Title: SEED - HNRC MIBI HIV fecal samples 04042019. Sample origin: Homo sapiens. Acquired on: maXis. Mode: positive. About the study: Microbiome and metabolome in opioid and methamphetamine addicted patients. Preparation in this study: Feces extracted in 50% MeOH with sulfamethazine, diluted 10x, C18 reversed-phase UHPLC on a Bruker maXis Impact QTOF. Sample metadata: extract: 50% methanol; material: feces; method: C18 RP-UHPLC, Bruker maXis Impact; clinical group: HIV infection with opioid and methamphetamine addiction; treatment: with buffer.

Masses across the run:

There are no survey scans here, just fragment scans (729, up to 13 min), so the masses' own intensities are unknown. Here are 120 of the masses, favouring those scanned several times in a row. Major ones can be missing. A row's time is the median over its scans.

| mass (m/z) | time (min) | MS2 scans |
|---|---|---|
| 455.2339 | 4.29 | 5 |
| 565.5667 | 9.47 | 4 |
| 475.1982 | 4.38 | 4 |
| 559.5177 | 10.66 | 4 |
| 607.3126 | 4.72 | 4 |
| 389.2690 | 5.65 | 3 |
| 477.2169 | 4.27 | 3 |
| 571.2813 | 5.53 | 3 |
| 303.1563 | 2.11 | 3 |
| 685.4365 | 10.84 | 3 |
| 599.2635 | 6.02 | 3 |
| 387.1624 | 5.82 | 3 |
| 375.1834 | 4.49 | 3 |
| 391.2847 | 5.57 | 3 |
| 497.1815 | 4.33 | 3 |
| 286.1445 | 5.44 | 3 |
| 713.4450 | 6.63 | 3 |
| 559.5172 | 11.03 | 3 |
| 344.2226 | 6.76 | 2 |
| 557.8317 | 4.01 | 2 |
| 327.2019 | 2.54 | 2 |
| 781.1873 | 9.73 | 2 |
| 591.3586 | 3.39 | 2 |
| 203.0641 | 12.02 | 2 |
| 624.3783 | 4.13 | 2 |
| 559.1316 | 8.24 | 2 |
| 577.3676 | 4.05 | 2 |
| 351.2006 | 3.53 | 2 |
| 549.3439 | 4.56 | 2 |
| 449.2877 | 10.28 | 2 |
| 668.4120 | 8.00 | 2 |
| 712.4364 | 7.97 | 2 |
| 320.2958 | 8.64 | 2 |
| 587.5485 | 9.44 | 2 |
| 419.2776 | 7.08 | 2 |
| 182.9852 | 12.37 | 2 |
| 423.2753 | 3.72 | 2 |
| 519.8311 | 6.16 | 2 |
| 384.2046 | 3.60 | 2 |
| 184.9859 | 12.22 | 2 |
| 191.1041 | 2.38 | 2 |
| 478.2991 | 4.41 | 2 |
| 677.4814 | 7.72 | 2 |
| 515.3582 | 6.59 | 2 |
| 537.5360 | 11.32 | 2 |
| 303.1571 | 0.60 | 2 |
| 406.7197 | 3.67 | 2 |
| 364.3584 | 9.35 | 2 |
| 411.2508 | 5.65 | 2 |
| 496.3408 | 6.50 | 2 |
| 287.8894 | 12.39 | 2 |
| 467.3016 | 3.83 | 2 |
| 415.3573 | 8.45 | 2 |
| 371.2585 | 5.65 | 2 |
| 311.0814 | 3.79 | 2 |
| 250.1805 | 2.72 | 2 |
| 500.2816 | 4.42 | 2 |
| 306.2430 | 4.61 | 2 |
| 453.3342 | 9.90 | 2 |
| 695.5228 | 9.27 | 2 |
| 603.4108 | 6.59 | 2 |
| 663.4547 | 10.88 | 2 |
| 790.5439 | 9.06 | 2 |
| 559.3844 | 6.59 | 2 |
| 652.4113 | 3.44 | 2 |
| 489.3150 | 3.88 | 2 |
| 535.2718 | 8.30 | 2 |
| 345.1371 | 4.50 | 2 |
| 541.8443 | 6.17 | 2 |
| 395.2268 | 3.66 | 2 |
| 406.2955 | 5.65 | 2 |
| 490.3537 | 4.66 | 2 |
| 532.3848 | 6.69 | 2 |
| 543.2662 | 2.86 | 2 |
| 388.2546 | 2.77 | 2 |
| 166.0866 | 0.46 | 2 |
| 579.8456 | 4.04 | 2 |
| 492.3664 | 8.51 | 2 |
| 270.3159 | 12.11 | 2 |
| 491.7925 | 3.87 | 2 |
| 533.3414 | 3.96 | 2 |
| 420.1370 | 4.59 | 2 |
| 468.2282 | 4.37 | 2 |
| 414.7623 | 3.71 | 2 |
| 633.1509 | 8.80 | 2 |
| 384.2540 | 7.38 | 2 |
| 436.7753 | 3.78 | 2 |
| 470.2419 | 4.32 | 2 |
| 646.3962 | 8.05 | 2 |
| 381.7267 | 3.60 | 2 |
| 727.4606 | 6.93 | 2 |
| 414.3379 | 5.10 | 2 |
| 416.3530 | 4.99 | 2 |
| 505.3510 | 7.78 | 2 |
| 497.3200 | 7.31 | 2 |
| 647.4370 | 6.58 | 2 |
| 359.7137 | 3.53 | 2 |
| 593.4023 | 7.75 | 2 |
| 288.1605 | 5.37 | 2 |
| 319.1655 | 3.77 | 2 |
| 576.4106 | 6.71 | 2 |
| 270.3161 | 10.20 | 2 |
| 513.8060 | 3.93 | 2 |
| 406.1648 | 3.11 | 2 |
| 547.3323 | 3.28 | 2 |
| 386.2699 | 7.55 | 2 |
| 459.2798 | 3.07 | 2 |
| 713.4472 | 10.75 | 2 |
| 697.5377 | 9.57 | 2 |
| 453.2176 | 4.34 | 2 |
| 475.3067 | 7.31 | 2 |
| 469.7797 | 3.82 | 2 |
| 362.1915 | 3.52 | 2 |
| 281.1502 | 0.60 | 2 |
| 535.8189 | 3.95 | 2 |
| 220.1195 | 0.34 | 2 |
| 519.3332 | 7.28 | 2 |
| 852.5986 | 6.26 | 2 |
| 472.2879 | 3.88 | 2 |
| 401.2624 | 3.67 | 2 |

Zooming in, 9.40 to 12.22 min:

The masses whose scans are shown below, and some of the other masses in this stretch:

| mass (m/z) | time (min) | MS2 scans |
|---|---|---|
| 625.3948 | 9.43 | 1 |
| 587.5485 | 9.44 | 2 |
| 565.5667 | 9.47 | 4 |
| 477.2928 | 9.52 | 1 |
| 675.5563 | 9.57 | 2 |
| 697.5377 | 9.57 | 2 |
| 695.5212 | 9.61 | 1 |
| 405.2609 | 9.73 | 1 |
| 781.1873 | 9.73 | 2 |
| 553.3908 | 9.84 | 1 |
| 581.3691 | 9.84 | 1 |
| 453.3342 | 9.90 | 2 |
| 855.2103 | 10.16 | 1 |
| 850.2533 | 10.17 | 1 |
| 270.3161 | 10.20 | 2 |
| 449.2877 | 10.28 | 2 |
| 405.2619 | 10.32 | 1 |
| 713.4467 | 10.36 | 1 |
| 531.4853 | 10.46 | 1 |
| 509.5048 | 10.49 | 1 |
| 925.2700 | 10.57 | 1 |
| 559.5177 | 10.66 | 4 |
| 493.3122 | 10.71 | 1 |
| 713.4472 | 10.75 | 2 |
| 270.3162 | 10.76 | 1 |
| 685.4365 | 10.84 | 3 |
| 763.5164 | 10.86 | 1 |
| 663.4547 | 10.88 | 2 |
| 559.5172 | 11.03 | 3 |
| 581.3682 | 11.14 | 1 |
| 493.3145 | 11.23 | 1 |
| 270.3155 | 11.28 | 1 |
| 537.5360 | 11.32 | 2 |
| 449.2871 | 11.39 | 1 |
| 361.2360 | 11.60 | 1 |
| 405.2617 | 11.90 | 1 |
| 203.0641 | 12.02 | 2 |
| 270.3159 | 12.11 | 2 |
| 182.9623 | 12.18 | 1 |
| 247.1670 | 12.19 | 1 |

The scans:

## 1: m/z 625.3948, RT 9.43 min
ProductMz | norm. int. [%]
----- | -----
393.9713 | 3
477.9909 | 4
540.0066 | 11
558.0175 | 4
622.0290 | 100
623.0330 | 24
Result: Ion formula probably C32H58NaO10+. Another ion of the same compound would help confirm this. Much of the strong signal is not assigned to this ion.

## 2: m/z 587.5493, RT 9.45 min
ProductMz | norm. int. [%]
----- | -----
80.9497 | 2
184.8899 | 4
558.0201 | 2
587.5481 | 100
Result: The ion is C36H72N2NaO2+. Another ion of the same compound would help confirm this.

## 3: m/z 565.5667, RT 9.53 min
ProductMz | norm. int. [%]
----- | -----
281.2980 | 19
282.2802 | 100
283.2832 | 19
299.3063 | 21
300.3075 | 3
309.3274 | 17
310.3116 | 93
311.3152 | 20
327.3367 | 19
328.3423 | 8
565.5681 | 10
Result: [M+H]+ of C36H72N2O2; probably N-[2-(hexadecanoylamino)ethyl]octadecanamide, CCCCCCCCCCCCCCCCCC(=O)NCCNC(=O)CCCCCCCCCCCCCCC or a near isomer. Estimated probability 0.73. Likely class: Fatty Acyls.
Fragment ions: 282.2802 C18H36NO+; 299.3063 C18H39N2O+; 309.3274 C20H41N2+; 310.3116 C20H40NO+; 327.3367 C20H43N2O+; 565.5681 C36H73N2O2+ precursor

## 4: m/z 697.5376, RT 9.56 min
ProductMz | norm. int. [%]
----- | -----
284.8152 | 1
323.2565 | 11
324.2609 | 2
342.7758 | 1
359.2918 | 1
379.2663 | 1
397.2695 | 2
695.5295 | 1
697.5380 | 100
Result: Likely formula C42H74O6 ([M+Na]+, ion C42H74NaO6+). Another ion of the same compound would help confirm this. Estimated probability 0.78.
Fragment ions: 323.2565 C18H36NaO3+; 359.2918 C22H40NaO2+; 697.5380 C42H74NaO6+ precursor

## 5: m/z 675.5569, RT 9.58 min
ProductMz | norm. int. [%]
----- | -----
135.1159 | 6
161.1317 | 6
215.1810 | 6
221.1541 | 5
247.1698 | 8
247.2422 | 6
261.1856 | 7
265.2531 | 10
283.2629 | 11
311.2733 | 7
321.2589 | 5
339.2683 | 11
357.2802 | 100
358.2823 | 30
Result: Appears at about the same time as scan 4, and the two masses fit one molecule, C42H74O6, as [M+Na]+ there and [M+H]+ here. So this ion is probably C42H75O6+.
Fragment ions: 161.1317 C12H17+; 221.1541 C14H21O2+; 247.1698 C16H23O2+; 247.2422 C18H31+; 261.1856 C17H25O2+; 265.2531 C18H33O+; 283.2629 C18H35O2+; 311.2733 C23H35+; 321.2589 C24H33+; 339.2683 C24H35O+; 357.2802 C24H37O2+

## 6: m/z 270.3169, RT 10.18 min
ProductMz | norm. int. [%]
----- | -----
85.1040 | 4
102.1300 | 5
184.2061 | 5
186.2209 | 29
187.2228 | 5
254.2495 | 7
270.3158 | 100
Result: Ion formula probably C18H40N+. Estimated probability 0.87. Likely class: Organonitrogen compounds. A better scan would help confirm this.
Fragment ions: 184.2061 C12H26N+; 186.2209 C12H28N+; 270.3158 C18H40N+ precursor

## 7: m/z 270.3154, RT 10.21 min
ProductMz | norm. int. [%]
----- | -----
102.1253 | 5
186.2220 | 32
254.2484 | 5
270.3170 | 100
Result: The ion is C18H40N+. Estimated probability 0.93. Likely class: Organonitrogen compounds.
Fragment ions: 186.2220 C12H28N+; 270.3170 C18H40N+ precursor

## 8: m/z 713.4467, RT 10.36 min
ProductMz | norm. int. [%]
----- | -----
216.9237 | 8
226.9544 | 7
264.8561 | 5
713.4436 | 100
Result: Ion formula probably C36H66NaO12+. Another ion of the same compound would help confirm this.

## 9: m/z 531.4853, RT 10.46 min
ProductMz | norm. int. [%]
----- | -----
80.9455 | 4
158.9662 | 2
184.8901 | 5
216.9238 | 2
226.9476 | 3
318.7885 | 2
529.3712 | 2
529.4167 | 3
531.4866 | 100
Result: The ion is C32H64N2NaO2+. Another ion of the same compound would help confirm this.

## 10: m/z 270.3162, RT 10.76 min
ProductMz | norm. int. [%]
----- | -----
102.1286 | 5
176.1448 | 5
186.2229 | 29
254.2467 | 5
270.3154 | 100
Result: The ion is C18H40N+. A better scan would help confirm this.

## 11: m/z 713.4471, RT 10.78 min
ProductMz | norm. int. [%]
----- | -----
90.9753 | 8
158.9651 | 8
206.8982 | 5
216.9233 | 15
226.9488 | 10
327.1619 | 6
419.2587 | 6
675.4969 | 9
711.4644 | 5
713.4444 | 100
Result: Ion formula probably C37H62N4NaO8+. A better scan would help confirm this.

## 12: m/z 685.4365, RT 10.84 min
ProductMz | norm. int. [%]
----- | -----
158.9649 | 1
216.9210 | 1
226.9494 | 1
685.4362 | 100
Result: The ion is C42H63NaO4P+. Another ion of the same compound would help confirm this.

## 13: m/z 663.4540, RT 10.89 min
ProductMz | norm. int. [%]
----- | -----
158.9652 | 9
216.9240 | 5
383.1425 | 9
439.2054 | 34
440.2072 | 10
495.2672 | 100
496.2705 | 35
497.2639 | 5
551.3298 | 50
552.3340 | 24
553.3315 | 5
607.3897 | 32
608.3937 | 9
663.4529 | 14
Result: C42H63O4P, seen as [M+H]+. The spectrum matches Tris(2,4-di-tert-butylphenyl)phosphate, CC(C)(C)c1ccc(OP(=O)(Oc2ccc(C(C)(C)C)cc2C(C)(C)C)Oc2ccc(C(C)(C)C)cc2C(C)(C)C)c(C(C)(C)C)c1 (MSI level 2).
Fragment ions: 439.2054 C26H32O4P+; 495.2672 C30H40O4P+; 551.3298 C34H48O4P+; 607.3897 C38H56O4P+; 663.4529 C42H64O4P+ precursor

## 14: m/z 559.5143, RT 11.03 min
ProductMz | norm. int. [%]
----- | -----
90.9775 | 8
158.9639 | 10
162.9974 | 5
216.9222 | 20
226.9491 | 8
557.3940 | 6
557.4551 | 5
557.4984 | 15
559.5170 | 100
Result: Likely inorganic or metal-containing ion. Estimated probability 0.80.

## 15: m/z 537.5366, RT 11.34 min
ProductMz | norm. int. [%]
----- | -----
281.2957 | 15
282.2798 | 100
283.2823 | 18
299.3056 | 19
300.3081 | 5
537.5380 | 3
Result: Tentatively N-[2-(hexadecanoylamino)ethyl]hexadecanamide, CCCCCCCCCCCCCCCC(=O)NCCNC(=O)CCCCCCCCCCCCCCC or a related isomer (C34H68N2O2, [M+H]+). Estimated probability 0.68. Likely class: Fatty Acyls.
Fragment ions: 281.2957 C18H37N2+; 282.2798 C18H36NO+; 299.3056 C18H39N2O+; 537.5380 C34H69N2O2+ precursor

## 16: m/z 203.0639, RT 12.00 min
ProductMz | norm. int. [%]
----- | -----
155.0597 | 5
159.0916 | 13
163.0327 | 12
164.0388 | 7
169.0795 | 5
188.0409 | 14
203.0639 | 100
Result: Likely formula C11H10N2S ([M+H]+, ion C11H11N2S+). Estimated probability 0.80. Likely class: Benzimidazoles.
Fragment ions: 155.0597 C10H7N2+; 159.0916 C10H11N2+; 163.0327 C8H7N2S+; 188.0409 C10H8N2S+•; 203.0639 C11H11N2S+ precursor
Candidates, with the chance of each: 1,6-dimethyl-[1,3]thiazolo[3,2-a]benzimidazole, Cc1ccc2c(c1)nc1scc(C)n12 as [M+H]+, p=27%; 1,4-dimethyl-[1,3]thiazolo[3,2-a]benzimidazol-4-ium, Cc1csc2n1c1ccccc1[n+]2C as [M]+, p=15%; Cc1ccc2nc3scc(C)n3c2c1 as [M+H]+ (in silico), p=10%; other, p=48%

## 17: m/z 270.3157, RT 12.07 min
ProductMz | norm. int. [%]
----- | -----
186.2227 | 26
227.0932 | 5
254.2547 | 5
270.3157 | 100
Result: The ion is C18H40N+. Estimated probability 0.99. Likely class: Organonitrogen compounds.
Fragment ions: 186.2227 C12H28N+; 270.3157 C18H40N+ precursor

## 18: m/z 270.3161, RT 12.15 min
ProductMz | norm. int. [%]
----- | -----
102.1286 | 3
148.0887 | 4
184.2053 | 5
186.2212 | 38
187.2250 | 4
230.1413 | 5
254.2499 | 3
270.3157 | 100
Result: The ion is C18H40N+. Estimated probability 1.00. Likely class: Organonitrogen compounds.
Fragment ions: 102.1286 C6H16N+; 184.2053 C12H26N+; 186.2212 C12H28N+; 270.3157 C18H40N+ precursor

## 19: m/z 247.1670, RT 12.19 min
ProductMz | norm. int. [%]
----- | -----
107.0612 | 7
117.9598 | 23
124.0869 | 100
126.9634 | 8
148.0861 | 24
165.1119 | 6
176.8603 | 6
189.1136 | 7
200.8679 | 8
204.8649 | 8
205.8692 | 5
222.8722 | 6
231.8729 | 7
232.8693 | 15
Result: The ion is C12H19N6+. Another ion of the same compound would help confirm this. Estimated probability 0.94.
Fragment ions: 107.0612 C6H7N2+; 124.0869 C6H10N3+; 148.0861 C8H10N3+; 189.1136 C10H13N4+

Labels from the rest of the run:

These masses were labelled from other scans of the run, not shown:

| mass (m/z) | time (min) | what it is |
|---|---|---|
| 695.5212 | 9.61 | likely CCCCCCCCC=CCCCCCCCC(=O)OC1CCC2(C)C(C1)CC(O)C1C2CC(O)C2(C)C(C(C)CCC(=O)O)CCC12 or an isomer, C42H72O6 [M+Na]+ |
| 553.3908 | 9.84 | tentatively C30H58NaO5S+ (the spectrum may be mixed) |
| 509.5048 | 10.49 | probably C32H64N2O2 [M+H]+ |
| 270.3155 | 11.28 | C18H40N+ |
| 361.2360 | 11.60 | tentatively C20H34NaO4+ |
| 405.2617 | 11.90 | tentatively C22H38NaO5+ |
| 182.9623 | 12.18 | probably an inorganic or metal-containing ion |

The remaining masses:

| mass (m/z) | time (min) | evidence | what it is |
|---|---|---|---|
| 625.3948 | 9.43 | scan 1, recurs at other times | tentatively C32H58NaO10+ (the spectrum may be mixed) (perhaps background, or a peak's tail) |
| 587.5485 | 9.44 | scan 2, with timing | probably [M+Na]+ of the molecule that gives 565.5667 (likely N-[2-(hexadecanoylamino)ethyl]octadecanamide or an isomer), usually a lab contaminant |
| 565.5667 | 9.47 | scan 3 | likely N-[2-(hexadecanoylamino)ethyl]octadecanamide or an isomer, C36H72N2O2 [M+H]+, usually a lab contaminant |
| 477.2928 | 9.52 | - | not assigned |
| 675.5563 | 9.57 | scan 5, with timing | probably [M+H]+ of the molecule that gives 697.5377 (C42H74O6) |
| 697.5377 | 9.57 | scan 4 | probably C42H74O6 [M+Na]+ |
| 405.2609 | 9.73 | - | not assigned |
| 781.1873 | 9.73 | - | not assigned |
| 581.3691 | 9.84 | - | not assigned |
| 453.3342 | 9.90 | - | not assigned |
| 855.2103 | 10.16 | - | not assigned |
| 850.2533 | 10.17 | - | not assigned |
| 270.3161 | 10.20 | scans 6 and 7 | tentatively C18H40N+ |
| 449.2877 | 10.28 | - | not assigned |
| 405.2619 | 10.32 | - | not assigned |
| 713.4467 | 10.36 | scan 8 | tentatively C36H66NaO12+ |
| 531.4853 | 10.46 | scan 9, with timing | probably [M+Na]+ of the molecule that gives 509.5048 (C32H64N2O2) |
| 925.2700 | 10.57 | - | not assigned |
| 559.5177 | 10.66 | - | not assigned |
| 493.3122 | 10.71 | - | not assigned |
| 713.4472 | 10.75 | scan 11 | tentatively C37H62N4NaO8+ |
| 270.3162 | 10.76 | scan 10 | probably C18H40N+ |
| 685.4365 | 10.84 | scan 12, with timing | probably [M+Na]+ of the molecule that gives 663.4547 (putatively Tris(2,4-di-tert-butylphenyl)phosphate), usually a lab contaminant |
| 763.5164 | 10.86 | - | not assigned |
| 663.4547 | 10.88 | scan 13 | putatively Tris(2,4-di-tert-butylphenyl)phosphate, C42H63O4P [M+H]+, usually a lab contaminant |
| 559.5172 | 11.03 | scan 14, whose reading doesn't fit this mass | not assigned |
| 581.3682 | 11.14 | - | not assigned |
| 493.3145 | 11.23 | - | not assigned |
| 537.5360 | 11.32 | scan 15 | tentatively N-[2-(hexadecanoylamino)ethyl]hexadecanamide or an isomer, C34H68N2O2 [M+H]+, usually a lab contaminant |
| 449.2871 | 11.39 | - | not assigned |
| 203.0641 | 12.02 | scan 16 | probably C11H10N2S [M+H]+ |
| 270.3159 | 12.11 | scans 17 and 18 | C18H40N+ |
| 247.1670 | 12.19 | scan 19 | probably C12H19N6+ |

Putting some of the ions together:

- At 9.47 min, 2 masses probably come from one molecule, likely N-[2-(hexadecanoylamino)ethyl]octadecanamide or an isomer (C36H72N2O2), usually a lab contaminant: 565.5667 [M+H]+ and 587.5485 [M+Na]+.
- At 9.57 min, 2 masses probably come from one molecule, C42H74O6: 697.5377 [M+Na]+ and 675.5563 [M+H]+.
- At 10.49 min, 2 masses probably come from one molecule, C32H64N2O2: 509.5048 [M+H]+ and 531.4853 [M+Na]+.
- At 10.88 min, 2 masses probably come from one molecule, putatively Tris(2,4-di-tert-butylphenyl)phosphate (C42H63O4P), usually a lab contaminant: 663.4547 [M+H]+ and 685.4365 [M+Na]+.